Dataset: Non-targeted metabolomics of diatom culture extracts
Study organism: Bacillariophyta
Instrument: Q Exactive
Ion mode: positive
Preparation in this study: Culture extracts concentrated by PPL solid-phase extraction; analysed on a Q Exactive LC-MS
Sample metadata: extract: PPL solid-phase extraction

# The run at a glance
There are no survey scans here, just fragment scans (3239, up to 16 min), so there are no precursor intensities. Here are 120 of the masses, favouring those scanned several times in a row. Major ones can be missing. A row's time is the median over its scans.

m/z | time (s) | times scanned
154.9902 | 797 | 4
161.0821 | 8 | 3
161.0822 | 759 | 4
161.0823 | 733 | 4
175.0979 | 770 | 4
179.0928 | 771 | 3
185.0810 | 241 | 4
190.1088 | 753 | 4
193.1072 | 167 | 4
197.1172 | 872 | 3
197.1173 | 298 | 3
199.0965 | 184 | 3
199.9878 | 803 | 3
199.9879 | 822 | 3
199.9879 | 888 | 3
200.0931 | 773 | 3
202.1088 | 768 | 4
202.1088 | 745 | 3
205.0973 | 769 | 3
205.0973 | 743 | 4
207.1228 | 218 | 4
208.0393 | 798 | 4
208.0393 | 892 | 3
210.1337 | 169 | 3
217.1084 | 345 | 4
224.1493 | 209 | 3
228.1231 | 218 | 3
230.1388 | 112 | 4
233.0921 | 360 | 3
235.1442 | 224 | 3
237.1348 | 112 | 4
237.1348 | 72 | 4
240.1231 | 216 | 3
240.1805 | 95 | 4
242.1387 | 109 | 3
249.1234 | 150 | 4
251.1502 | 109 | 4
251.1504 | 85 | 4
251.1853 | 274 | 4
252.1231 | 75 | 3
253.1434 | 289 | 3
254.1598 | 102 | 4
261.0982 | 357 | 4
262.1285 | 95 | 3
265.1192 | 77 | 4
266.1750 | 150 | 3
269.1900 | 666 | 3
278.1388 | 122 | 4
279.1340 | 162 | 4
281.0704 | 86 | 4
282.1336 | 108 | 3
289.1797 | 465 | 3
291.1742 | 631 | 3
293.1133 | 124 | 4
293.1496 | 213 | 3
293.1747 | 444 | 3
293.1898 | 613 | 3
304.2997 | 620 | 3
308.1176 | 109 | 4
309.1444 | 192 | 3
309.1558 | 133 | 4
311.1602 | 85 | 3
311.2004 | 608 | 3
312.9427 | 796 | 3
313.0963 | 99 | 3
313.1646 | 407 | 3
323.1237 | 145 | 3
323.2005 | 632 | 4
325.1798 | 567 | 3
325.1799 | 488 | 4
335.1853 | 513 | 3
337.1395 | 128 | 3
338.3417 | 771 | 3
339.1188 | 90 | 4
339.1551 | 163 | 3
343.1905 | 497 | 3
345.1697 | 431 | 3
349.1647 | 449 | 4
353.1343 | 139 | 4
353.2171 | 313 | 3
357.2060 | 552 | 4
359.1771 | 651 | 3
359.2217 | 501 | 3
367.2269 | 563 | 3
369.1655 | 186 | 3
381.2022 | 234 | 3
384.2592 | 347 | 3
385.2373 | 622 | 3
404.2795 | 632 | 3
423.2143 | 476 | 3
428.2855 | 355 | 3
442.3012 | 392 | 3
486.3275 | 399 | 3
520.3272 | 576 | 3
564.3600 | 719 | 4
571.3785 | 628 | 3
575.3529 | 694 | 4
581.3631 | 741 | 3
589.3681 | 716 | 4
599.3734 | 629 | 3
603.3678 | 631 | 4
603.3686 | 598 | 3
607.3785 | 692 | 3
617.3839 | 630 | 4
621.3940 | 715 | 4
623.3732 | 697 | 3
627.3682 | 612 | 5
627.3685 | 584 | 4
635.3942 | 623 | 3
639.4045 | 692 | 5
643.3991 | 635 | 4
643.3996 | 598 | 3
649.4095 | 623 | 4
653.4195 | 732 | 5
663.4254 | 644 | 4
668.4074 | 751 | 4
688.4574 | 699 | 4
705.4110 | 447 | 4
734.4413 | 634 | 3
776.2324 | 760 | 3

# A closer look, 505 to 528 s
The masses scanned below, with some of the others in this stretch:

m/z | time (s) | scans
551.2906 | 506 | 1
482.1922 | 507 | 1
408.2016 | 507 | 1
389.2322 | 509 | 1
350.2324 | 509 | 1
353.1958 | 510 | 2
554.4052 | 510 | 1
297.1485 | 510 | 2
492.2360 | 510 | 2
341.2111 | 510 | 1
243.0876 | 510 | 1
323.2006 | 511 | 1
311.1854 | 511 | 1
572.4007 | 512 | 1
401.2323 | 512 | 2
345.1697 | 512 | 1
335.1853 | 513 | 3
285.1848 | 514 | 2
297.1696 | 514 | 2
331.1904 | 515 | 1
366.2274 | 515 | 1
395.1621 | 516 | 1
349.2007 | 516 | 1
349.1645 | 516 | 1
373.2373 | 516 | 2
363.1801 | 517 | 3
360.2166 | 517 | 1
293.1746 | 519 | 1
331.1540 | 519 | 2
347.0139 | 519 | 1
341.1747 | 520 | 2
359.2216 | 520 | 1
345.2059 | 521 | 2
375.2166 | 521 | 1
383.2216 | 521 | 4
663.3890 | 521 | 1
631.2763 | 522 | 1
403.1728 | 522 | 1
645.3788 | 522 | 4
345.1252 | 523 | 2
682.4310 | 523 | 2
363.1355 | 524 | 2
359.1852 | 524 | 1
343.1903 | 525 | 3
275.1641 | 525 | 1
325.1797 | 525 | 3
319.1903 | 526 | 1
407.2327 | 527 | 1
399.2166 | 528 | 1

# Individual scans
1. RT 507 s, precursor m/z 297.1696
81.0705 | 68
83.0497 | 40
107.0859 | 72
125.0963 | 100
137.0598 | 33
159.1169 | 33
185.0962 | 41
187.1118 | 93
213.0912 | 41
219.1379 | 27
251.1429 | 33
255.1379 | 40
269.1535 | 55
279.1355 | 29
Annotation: The ion is C16H25O5+.
Peak formulas, by exact mass: 81.0705 = C6H9+; 83.0497 = C5H7O+; 107.0859 = C8H11+; 125.0963 = C8H13O+; 137.0598 = C8H9O2+; 159.1169 = C12H15+; 185.0962 = C13H13O+; 187.1118 = C13H15O+; 213.0912 = C14H13O2+; 219.1379 = C14H19O2+

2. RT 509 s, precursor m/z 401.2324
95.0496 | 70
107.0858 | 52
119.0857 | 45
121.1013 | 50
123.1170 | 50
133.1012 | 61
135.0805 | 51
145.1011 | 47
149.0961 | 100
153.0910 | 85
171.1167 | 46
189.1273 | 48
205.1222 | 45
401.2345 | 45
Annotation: The ion is C24H33O5+.
Peak formulas, by exact mass: 95.0496 = C6H7O+; 107.0858 = C8H11+; 119.0857 = C9H11+; 123.1170 = C9H15+; 153.0910 = C9H13O2+; 171.1167 = C13H15+; 189.1273 = C13H17O+; 205.1222 = C13H17O2+; 401.2345 = C24H33O5+ precursor

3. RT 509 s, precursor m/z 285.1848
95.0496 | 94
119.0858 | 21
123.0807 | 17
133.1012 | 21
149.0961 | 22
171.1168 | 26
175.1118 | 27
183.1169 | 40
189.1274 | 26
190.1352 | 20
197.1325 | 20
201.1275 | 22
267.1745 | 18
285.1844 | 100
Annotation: The ion is C19H25O2+.
Peak formulas, by exact mass: 95.0496 = C6H7O+; 119.0858 = C9H11+; 171.1168 = C13H15+; 175.1118 = C12H15O+; 183.1169 = C14H15+; 189.1274 = C13H17O+; 190.1352 = C13H18O+•; 197.1325 = C15H17+; 201.1275 = C14H17O+; 267.1745 = C19H23O+; 285.1844 = C19H25O2+ precursor

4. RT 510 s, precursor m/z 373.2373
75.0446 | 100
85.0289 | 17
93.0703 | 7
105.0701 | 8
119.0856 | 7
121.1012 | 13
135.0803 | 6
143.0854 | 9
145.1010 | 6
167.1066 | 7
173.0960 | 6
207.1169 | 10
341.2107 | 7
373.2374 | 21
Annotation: The ion is C23H33O4+.
Peak formulas, by exact mass: 75.0446 = C3H7O2+; 85.0289 = C4H5O2+; 93.0703 = C7H9+; 105.0701 = C8H9+; 119.0856 = C9H11+; 143.0854 = C11H11+; 167.1066 = C10H15O2+; 173.0960 = C12H13O+; 341.2107 = C22H29O3+; 373.2374 = C23H33O4+ precursor

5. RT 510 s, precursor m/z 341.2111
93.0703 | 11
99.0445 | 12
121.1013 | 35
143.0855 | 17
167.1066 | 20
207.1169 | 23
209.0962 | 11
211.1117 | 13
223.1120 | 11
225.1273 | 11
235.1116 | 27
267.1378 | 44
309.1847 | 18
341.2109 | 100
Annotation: The ion is C22H29O3+.
Peak formulas, by exact mass: 93.0703 = C7H9+; 99.0445 = C5H7O2+; 143.0855 = C11H11+; 167.1066 = C10H15O2+; 207.1169 = C16H15+; 209.0962 = C15H13O+; 211.1117 = C15H15O+; 223.1120 = C16H15O+; 225.1273 = C16H17O+; 267.1378 = C18H19O2+; 309.1847 = C21H25O2+; 341.2109 = C22H29O3+ precursor

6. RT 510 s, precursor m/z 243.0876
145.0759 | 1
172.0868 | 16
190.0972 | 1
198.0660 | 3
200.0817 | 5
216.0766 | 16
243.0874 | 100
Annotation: [M+H]+ of lumichrome (C12H10N4O2); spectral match. Cc1cc2nc3nc(O)nc(O)c3nc2cc1C.
Peak formulas, by exact mass: 172.0868 = C10H10N3+; 198.0660 = C11H8N3O+; 200.0817 = C11H10N3O+; 216.0766 = C11H10N3O2+; 243.0874 = C12H11N4O2+ precursor

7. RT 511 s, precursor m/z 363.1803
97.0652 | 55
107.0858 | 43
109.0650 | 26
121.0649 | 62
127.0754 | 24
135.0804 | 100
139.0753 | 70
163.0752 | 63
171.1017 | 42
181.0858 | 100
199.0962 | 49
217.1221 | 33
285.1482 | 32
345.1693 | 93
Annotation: The ion is C20H27O6+.
Peak formulas, by exact mass: 97.0652 = C6H9O+; 107.0858 = C8H11+; 109.0650 = C7H9O+; 121.0649 = C8H9O+; 127.0754 = C7H11O2+; 139.0753 = C8H11O2+; 163.0752 = C10H11O2+; 171.1017 = C9H15O3+; 181.0858 = C10H13O3+; 199.0962 = C10H15O4+; 217.1221 = C14H17O2+; 285.1482 = C18H21O3+; 345.1693 = C20H25O5+

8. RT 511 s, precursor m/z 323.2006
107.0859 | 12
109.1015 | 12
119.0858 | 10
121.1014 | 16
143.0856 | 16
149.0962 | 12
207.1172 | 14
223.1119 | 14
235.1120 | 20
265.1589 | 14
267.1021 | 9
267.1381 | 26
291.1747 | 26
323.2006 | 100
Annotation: The ion is C22H27O2+.
Peak formulas, by exact mass: 107.0859 = C8H11+; 109.1015 = C8H13+; 119.0858 = C9H11+; 143.0856 = C11H11+; 207.1172 = C16H15+; 223.1119 = C16H15O+; 235.1120 = C17H15O+; 265.1589 = C19H21O+; 267.1381 = C18H19O2+; 291.1747 = C21H23O+; 323.2006 = C22H27O2+ precursor

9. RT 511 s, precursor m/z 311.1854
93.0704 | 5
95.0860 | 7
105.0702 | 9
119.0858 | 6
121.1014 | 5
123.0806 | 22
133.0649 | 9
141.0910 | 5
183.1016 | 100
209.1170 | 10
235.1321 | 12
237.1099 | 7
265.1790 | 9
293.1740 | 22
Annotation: The ion is C17H27O5+.
Peak formulas, by exact mass: 93.0704 = C7H9+; 95.0860 = C7H11+; 105.0702 = C8H9+; 119.0858 = C9H11+; 133.0649 = C9H9O+; 141.0910 = C8H13O2+; 183.1016 = C10H15O3+; 209.1170 = C12H17O3+; 235.1321 = C14H19O3+; 265.1790 = C16H25O3+; 293.1740 = C17H25O4+

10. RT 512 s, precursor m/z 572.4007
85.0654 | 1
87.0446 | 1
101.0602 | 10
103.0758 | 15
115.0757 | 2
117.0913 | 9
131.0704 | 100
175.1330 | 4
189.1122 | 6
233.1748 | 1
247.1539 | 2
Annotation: Ion C27H58NO11+, likely [M+NH4]+ of C27H54O11; structure open. Class: Organooxygen compounds.
Peak formulas, by exact mass: 101.0602 = C5H9O2+; 103.0758 = C5H11O2+; 117.0913 = C6H13O2+; 131.0704 = C6H11O3+; 189.1122 = C9H17O4+
Structure candidates for C27H54O11 [M+NH4]+, most likely first: CC(O)COC(C)COC(C)COC(C)COC(C)COC(C)COC(C)COC(C)COC(C)C(=O)O (in silico) (0.21); CC(O)COC(C)COC(C)COC(C)C(=O)OC(C)COC(C)COC(C)COC(C)COC(C)CO (0.06); CC(O)COC(C)COC(C)COC(C)COC(C)COC(C)COC(C)COC(C)COCCC(=O)O (0.04); something else (0.69)

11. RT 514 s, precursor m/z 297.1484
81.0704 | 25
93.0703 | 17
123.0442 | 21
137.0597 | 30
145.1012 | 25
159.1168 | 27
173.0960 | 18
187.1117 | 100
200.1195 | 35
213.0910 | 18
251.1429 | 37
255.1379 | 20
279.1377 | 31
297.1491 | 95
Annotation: The ion is C19H21O3+.
Peak formulas, by exact mass: 81.0704 = C6H9+; 93.0703 = C7H9+; 123.0442 = C7H7O2+; 137.0597 = C8H9O2+; 159.1168 = C12H15+; 173.0960 = C12H13O+; 187.1117 = C13H15O+; 200.1195 = C14H16O+•; 213.0910 = C14H13O2+; 251.1429 = C18H19O+; 255.1379 = C17H19O2+; 279.1377 = C19H19O2+; 297.1491 = C19H21O3+ precursor

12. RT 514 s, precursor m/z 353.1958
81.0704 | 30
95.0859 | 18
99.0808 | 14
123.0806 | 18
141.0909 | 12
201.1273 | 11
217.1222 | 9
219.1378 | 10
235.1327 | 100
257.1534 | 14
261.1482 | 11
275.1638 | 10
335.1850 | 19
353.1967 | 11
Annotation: Ion C19H29O6+, likely [M+H]+ of C19H28O6; structure open.
Peak formulas, by exact mass: 81.0704 = C6H9+; 95.0859 = C7H11+; 99.0808 = C6H11O+; 141.0909 = C8H13O2+; 201.1273 = C14H17O+; 217.1222 = C14H17O2+; 219.1378 = C14H19O2+; 235.1327 = C14H19O3+; 257.1534 = C17H21O2+; 261.1482 = C16H21O3+; 275.1638 = C17H23O3+; 335.1850 = C19H27O5+; 353.1967 = C19H29O6+ precursor

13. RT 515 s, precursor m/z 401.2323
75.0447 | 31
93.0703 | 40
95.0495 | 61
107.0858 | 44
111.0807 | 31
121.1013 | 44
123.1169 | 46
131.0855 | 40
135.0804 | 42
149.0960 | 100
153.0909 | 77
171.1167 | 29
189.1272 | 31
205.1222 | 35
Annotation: Ion C24H33O5+, likely [M+H]+ of C24H32O5; structure open.
Peak formulas, by exact mass: 75.0447 = C3H7O2+; 93.0703 = C7H9+; 95.0495 = C6H7O+; 107.0858 = C8H11+; 111.0807 = C7H11O+; 123.1169 = C9H15+; 131.0855 = C10H11+; 153.0909 = C9H13O2+; 171.1167 = C13H15+; 189.1272 = C13H17O+; 205.1222 = C13H17O2+

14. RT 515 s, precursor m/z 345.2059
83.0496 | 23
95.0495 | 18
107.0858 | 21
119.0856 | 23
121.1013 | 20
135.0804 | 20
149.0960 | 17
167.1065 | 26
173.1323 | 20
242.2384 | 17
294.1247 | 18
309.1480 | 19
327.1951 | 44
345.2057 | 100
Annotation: The ion is C21H29O4+.
Peak formulas, by exact mass: 83.0496 = C5H7O+; 95.0495 = C6H7O+; 107.0858 = C8H11+; 119.0856 = C9H11+; 167.1065 = C10H15O2+; 173.1323 = C13H17+; 327.1951 = C21H27O3+; 345.2057 = C21H29O4+ precursor

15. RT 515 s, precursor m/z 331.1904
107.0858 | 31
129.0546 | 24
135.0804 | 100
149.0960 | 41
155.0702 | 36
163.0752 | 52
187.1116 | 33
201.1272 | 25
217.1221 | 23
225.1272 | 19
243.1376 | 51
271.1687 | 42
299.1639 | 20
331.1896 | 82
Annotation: The ion is C20H27O4+.
Peak formulas, by exact mass: 107.0858 = C8H11+; 129.0546 = C6H9O3+; 155.0702 = C8H11O3+; 163.0752 = C10H11O2+; 187.1116 = C13H15O+; 201.1272 = C14H17O+; 217.1221 = C14H17O2+; 225.1272 = C16H17O+; 243.1376 = C16H19O2+; 271.1687 = C18H23O2+; 299.1639 = C19H23O3+; 331.1896 = C20H27O4+ precursor

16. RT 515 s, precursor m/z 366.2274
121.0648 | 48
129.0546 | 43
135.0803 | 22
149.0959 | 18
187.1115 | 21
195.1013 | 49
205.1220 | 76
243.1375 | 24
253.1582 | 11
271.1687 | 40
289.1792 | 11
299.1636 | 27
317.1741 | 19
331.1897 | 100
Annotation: The ion is C20H32NO5+.
Peak formulas, by exact mass: 121.0648 = C8H9O+; 129.0546 = C6H9O3+; 187.1115 = C13H15O+; 195.1013 = C11H15O3+; 205.1220 = C13H17O2+; 253.1582 = C18H21O+; 271.1687 = C18H23O2+; 289.1792 = C18H25O3+; 299.1636 = C19H23O3+; 317.1741 = C19H25O4+; 331.1897 = C20H27O4+

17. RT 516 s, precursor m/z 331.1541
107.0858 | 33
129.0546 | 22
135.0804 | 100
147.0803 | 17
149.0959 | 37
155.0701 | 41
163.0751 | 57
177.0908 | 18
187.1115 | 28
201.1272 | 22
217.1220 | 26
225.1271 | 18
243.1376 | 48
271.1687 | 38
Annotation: The ion is C19H23O5+.
Peak formulas, by exact mass: 107.0858 = C8H11+; 129.0546 = C6H9O3+; 147.0803 = C10H11O+; 155.0701 = C8H11O3+; 163.0751 = C10H11O2+; 177.0908 = C11H13O2+; 187.1115 = C13H15O+; 201.1272 = C14H17O+; 217.1220 = C14H17O2+; 225.1271 = C16H17O+; 243.1376 = C16H19O2+

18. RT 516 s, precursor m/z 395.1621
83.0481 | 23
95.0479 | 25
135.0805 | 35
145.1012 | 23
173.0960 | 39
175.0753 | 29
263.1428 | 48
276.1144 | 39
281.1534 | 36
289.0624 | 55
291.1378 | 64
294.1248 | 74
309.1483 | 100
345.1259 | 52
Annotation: Ion C21H28ClO5+, likely [M+H]+ of C21H27ClO5; structure open.
Peak formulas, by exact mass: 173.0960 = C12H13O+; 175.0753 = C11H11O2+; 263.1428 = C19H19O+; 281.1534 = C19H21O2+; 291.1378 = C20H19O2+; 309.1483 = C20H21O3+; 345.1259 = C20H22ClO3+
Structure candidates for C21H27ClO5 [M+H]+, most likely first: COC1C23OC2CC2C4=C(CCC2(C)C3=CC(Cl)C1(O)C(C)C)C(=O)OC4 (0.16); something else (0.84)

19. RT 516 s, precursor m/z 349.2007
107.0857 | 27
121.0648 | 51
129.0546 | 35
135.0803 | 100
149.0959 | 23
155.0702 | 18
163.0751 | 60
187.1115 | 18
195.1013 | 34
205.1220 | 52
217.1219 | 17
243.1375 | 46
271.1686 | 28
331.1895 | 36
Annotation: The ion is C20H29O5+.
Peak formulas, by exact mass: 107.0857 = C8H11+; 121.0648 = C8H9O+; 129.0546 = C6H9O3+; 155.0702 = C8H11O3+; 163.0751 = C10H11O2+; 187.1115 = C13H15O+; 195.1013 = C11H15O3+; 205.1220 = C13H17O2+; 217.1219 = C14H17O2+; 243.1375 = C16H19O2+; 271.1686 = C18H23O2+; 331.1895 = C20H27O4+

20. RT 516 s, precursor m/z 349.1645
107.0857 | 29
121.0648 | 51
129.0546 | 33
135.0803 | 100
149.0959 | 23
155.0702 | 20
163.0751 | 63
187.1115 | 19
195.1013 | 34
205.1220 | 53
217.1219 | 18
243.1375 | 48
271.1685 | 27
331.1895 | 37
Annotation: The ion is C19H25O6+.
Peak formulas, by exact mass: 107.0857 = C8H11+; 121.0648 = C8H9O+; 129.0546 = C6H9O3+; 155.0702 = C8H11O3+; 163.0751 = C10H11O2+; 187.1115 = C13H15O+; 195.1013 = C11H15O3+; 205.1220 = C13H17O2+; 217.1219 = C14H17O2+; 243.1375 = C16H19O2+; 271.1685 = C18H23O2+

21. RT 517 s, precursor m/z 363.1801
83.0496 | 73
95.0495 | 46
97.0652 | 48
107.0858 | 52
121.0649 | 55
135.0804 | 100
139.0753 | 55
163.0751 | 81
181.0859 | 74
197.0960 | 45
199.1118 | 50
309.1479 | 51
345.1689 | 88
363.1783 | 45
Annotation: Ion C20H27O6+, likely [M+H]+ of C20H26O6; structure open.
Peak formulas, by exact mass: 83.0496 = C5H7O+; 95.0495 = C6H7O+; 97.0652 = C6H9O+; 107.0858 = C8H11+; 121.0649 = C8H9O+; 139.0753 = C8H11O2+; 163.0751 = C10H11O2+; 181.0859 = C10H13O3+; 197.0960 = C14H13O+; 199.1118 = C14H15O+; 309.1479 = C20H21O3+; 345.1689 = C20H25O5+; 363.1783 = C20H27O6+ precursor

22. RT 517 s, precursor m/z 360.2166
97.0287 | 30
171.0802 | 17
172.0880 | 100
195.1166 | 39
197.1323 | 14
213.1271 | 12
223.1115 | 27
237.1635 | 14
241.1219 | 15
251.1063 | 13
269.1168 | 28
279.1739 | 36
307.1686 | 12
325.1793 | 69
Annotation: Ion C21H30NO4+, likely [M+NH4]+ of C21H26O4; structure open.
Peak formulas, by exact mass: 97.0287 = C5H5O2+; 171.0802 = C12H11O+; 172.0880 = C12H12O+•; 195.1166 = C15H15+; 197.1323 = C15H17+; 213.1271 = C15H17O+; 237.1635 = C18H21+; 241.1219 = C16H17O2+; 279.1739 = C20H23O+; 307.1686 = C21H23O2+; 325.1793 = C21H25O3+

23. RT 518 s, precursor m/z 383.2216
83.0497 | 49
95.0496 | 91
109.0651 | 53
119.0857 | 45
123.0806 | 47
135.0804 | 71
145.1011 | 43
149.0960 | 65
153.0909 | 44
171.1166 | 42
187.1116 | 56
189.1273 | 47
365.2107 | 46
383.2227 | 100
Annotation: The ion is C24H31O4+.
Peak formulas, by exact mass: 83.0497 = C5H7O+; 95.0496 = C6H7O+; 109.0651 = C7H9O+; 119.0857 = C9H11+; 153.0909 = C9H13O2+; 171.1166 = C13H15+; 187.1116 = C13H15O+; 189.1273 = C13H17O+; 365.2107 = C24H29O3+; 383.2227 = C24H31O4+ precursor

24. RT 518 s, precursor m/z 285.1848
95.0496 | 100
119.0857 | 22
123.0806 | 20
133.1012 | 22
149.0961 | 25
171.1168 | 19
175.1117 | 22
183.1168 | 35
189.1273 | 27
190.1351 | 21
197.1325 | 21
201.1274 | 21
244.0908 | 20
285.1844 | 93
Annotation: The ion is C19H25O2+.
Peak formulas, by exact mass: 95.0496 = C6H7O+; 119.0857 = C9H11+; 171.1168 = C13H15+; 175.1117 = C12H15O+; 183.1168 = C14H15+; 189.1273 = C13H17O+; 190.1351 = C13H18O+•; 197.1325 = C15H17+; 201.1274 = C14H17O+; 285.1844 = C19H25O2+ precursor

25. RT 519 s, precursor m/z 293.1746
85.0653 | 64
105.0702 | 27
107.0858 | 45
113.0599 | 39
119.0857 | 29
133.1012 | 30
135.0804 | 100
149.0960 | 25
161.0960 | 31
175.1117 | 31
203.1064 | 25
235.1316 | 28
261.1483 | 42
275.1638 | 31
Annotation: The ion is C17H25O4+.
Peak formulas, by exact mass: 85.0653 = C5H9O+; 105.0702 = C8H9+; 107.0858 = C8H11+; 113.0599 = C6H9O2+; 119.0857 = C9H11+; 161.0960 = C11H13O+; 175.1117 = C12H15O+; 203.1064 = C13H15O2+; 261.1483 = C16H21O3+; 275.1638 = C17H23O3+

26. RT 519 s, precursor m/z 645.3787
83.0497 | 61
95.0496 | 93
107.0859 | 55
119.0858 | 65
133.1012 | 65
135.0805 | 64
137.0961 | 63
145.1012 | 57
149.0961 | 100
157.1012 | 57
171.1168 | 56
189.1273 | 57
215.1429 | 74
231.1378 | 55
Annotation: Best ion formula, uncertain: C40H53O7+.
Peak formulas, by exact mass: 83.0497 = C5H7O+; 95.0496 = C6H7O+; 107.0859 = C8H11+; 119.0858 = C9H11+; 137.0961 = C9H13O+; 157.1012 = C12H13+; 171.1168 = C13H15+; 189.1273 = C13H17O+; 215.1429 = C15H19O+; 231.1378 = C15H19O2+

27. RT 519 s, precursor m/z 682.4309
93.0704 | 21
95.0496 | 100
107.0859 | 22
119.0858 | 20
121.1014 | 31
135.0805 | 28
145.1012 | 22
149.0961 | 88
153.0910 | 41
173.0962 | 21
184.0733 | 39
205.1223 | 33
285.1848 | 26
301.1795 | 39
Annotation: By mass alone: 153.0910 C9H13O2+, 119.0858 C9H11+, 107.0859 C8H11+, 95.0496 C6H7O+, 93.0704 C7H9+. Candidate ion formulas, none certain: C40H60NO8+ 0.48. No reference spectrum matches.

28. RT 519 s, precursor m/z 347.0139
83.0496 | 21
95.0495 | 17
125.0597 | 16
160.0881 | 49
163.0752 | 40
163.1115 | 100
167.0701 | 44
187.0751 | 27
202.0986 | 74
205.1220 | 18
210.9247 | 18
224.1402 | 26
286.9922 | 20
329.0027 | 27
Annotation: Precursor loses H2O to 329.0027, C2H4O2 to 286.9922. By mass alone: 125.0597 C7H9O2+, 95.0495 C6H7O+, 83.0496 C5H7O+. Formula: undetermined. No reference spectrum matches.

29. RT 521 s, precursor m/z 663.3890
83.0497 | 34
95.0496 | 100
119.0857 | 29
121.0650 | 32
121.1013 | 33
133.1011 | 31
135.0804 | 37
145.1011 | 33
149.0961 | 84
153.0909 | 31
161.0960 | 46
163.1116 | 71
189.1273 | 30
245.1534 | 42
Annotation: Candidate ion formulas, none certain: C40H55O8+ 0.75. Top candidate: [M+H]+ of C40H54O8. Under C40H55O8+: peaks explained: 245.1534 C16H21O2+, 189.1273 C13H17O+, 163.1116 C11H15O+, 161.0960 C11H13O+, 153.0909 C9H13O2+, 121.0650 C8H9O+, 119.0857 C9H11+, 95.0496 C6H7O+, 83.0497 C5H7O+. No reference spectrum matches.

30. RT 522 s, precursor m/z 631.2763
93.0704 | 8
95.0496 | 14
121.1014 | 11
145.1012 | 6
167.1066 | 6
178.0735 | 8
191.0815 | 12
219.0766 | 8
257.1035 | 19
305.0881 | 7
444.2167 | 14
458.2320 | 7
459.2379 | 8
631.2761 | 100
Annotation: By mass alone: 167.1066 C10H15O2+, 95.0496 C6H7O+. Candidate ion formulas, none certain: C34H39N4O8+ 0.10. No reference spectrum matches.

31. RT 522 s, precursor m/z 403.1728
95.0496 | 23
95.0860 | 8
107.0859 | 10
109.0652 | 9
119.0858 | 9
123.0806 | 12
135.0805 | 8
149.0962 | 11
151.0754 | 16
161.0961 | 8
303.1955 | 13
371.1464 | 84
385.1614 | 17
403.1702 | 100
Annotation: Precursor loses H2O to 385.1614, CH4O to 371.1464. Candidate ion formulas, none certain: C20H28NaO7+ 0.55; C26H27O2S+ 0.31. Top candidate: [M+Na]+ of C20H28O7. Under C20H28NaO7+: assigned product ions: 385.1614 C20H26NaO6+, 371.1464 C19H24NaO6+, 161.0961 C11H13O+, 151.0754 C9H11O2+, 119.0858 C9H11+, 109.0652 C7H9O+, 107.0859 C8H11+, 95.0860 C7H11+, 95.0496 C6H7O+. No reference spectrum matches.

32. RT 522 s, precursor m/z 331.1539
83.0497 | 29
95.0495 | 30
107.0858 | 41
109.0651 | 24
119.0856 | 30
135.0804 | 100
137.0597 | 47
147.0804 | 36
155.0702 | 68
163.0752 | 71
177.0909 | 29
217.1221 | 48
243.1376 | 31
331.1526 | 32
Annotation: The ion is C19H23O5+.
Peak formulas, by exact mass: 83.0497 = C5H7O+; 95.0495 = C6H7O+; 107.0858 = C8H11+; 109.0651 = C7H9O+; 119.0856 = C9H11+; 137.0597 = C8H9O2+; 147.0804 = C10H11O+; 155.0702 = C8H11O3+; 163.0752 = C10H11O2+; 177.0909 = C11H13O2+; 217.1221 = C14H17O2+; 243.1376 = C16H19O2+; 331.1526 = C19H23O5+ precursor

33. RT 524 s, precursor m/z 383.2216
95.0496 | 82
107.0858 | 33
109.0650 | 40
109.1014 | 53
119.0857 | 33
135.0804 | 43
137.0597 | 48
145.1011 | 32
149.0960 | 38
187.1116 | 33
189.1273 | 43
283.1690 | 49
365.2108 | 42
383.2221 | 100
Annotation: The ion is C24H31O4+.
Peak formulas, by exact mass: 95.0496 = C6H7O+; 107.0858 = C8H11+; 109.0650 = C7H9O+; 109.1014 = C8H13+; 119.0857 = C9H11+; 137.0597 = C8H9O2+; 187.1116 = C13H15O+; 189.1273 = C13H17O+; 283.1690 = C19H23O2+; 365.2108 = C24H29O3+; 383.2221 = C24H31O4+ precursor

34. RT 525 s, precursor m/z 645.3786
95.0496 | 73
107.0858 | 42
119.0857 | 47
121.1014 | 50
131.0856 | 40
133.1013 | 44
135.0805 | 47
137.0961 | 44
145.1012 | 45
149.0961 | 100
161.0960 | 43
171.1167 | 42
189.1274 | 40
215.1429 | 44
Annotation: Best ion formula, uncertain: C40H53O7+.
Peak formulas, by exact mass: 95.0496 = C6H7O+; 107.0858 = C8H11+; 119.0857 = C9H11+; 131.0856 = C10H11+; 137.0961 = C9H13O+; 161.0960 = C11H13O+; 171.1167 = C13H15+; 189.1274 = C13H17O+; 215.1429 = C15H19O+

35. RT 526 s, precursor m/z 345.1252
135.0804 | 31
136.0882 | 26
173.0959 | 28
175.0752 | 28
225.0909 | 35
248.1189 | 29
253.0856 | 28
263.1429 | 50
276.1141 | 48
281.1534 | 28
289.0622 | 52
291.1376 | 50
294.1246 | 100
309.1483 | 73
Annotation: Precursor loses HCl to 309.1483, C4H8 to 289.0622. Candidate ion formulas, none certain: C20H22ClO3+ 0.49. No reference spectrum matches.

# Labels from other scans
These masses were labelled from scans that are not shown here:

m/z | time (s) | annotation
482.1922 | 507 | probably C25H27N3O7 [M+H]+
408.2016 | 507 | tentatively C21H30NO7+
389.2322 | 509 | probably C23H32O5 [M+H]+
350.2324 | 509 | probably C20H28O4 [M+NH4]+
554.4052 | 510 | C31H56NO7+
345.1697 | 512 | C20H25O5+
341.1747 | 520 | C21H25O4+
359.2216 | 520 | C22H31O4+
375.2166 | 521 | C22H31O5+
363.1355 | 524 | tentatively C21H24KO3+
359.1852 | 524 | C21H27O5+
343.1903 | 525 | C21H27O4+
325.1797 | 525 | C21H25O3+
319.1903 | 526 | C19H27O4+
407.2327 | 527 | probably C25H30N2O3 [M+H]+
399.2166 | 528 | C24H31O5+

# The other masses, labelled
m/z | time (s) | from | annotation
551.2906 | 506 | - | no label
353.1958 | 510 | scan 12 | probably C19H28O6 [M+H]+
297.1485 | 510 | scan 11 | C19H21O3+
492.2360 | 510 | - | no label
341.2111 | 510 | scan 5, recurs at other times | C22H29O3+ (perhaps background, or a peak's tail)
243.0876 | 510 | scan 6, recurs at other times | putatively lumichrome, C12H10N4O2 [M+H]+ (perhaps background, or a peak's tail)
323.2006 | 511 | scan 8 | C22H27O2+
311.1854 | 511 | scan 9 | C17H27O5+
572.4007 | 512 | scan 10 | probably C27H54O11 [M+NH4]+
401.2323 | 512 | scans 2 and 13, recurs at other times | probably C24H32O5 [M+H]+ (perhaps background, or a peak's tail)
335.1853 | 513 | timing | probably [M+H-H2O]+ of the molecule that gives 353.1958 (C19H28O6)
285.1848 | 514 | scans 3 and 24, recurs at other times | C19H25O2+ (perhaps background, or a peak's tail)
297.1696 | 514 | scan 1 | C16H25O5+
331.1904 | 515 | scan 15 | C20H27O4+
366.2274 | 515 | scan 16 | C20H32NO5+
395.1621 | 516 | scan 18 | probably C21H27ClO5 [M+H]+
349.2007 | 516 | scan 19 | C20H29O5+
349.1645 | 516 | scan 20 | C19H25O6+
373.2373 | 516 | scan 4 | C23H33O4+
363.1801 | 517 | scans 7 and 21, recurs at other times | probably C20H26O6 [M+H]+ (perhaps background, or a peak's tail)
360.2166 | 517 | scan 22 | probably C21H26O4 [M+NH4]+
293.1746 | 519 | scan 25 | C17H25O4+
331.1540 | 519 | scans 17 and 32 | C19H23O5+
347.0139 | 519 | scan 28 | no label
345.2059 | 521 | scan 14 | C21H29O4+
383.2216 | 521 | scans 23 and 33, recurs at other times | C24H31O4+ (perhaps background, or a peak's tail)
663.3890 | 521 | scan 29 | no label
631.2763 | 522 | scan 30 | no label
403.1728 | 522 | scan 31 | no label
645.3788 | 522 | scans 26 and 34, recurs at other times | tentatively C40H53O7+ (perhaps background, or a peak's tail)
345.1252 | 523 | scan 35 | no label
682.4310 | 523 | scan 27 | no label
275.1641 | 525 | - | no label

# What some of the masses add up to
- At 510 s, 2 masses probably come from one molecule, C19H28O6: 353.1958 [M+H]+ and 335.1853 [M+H-H2O]+.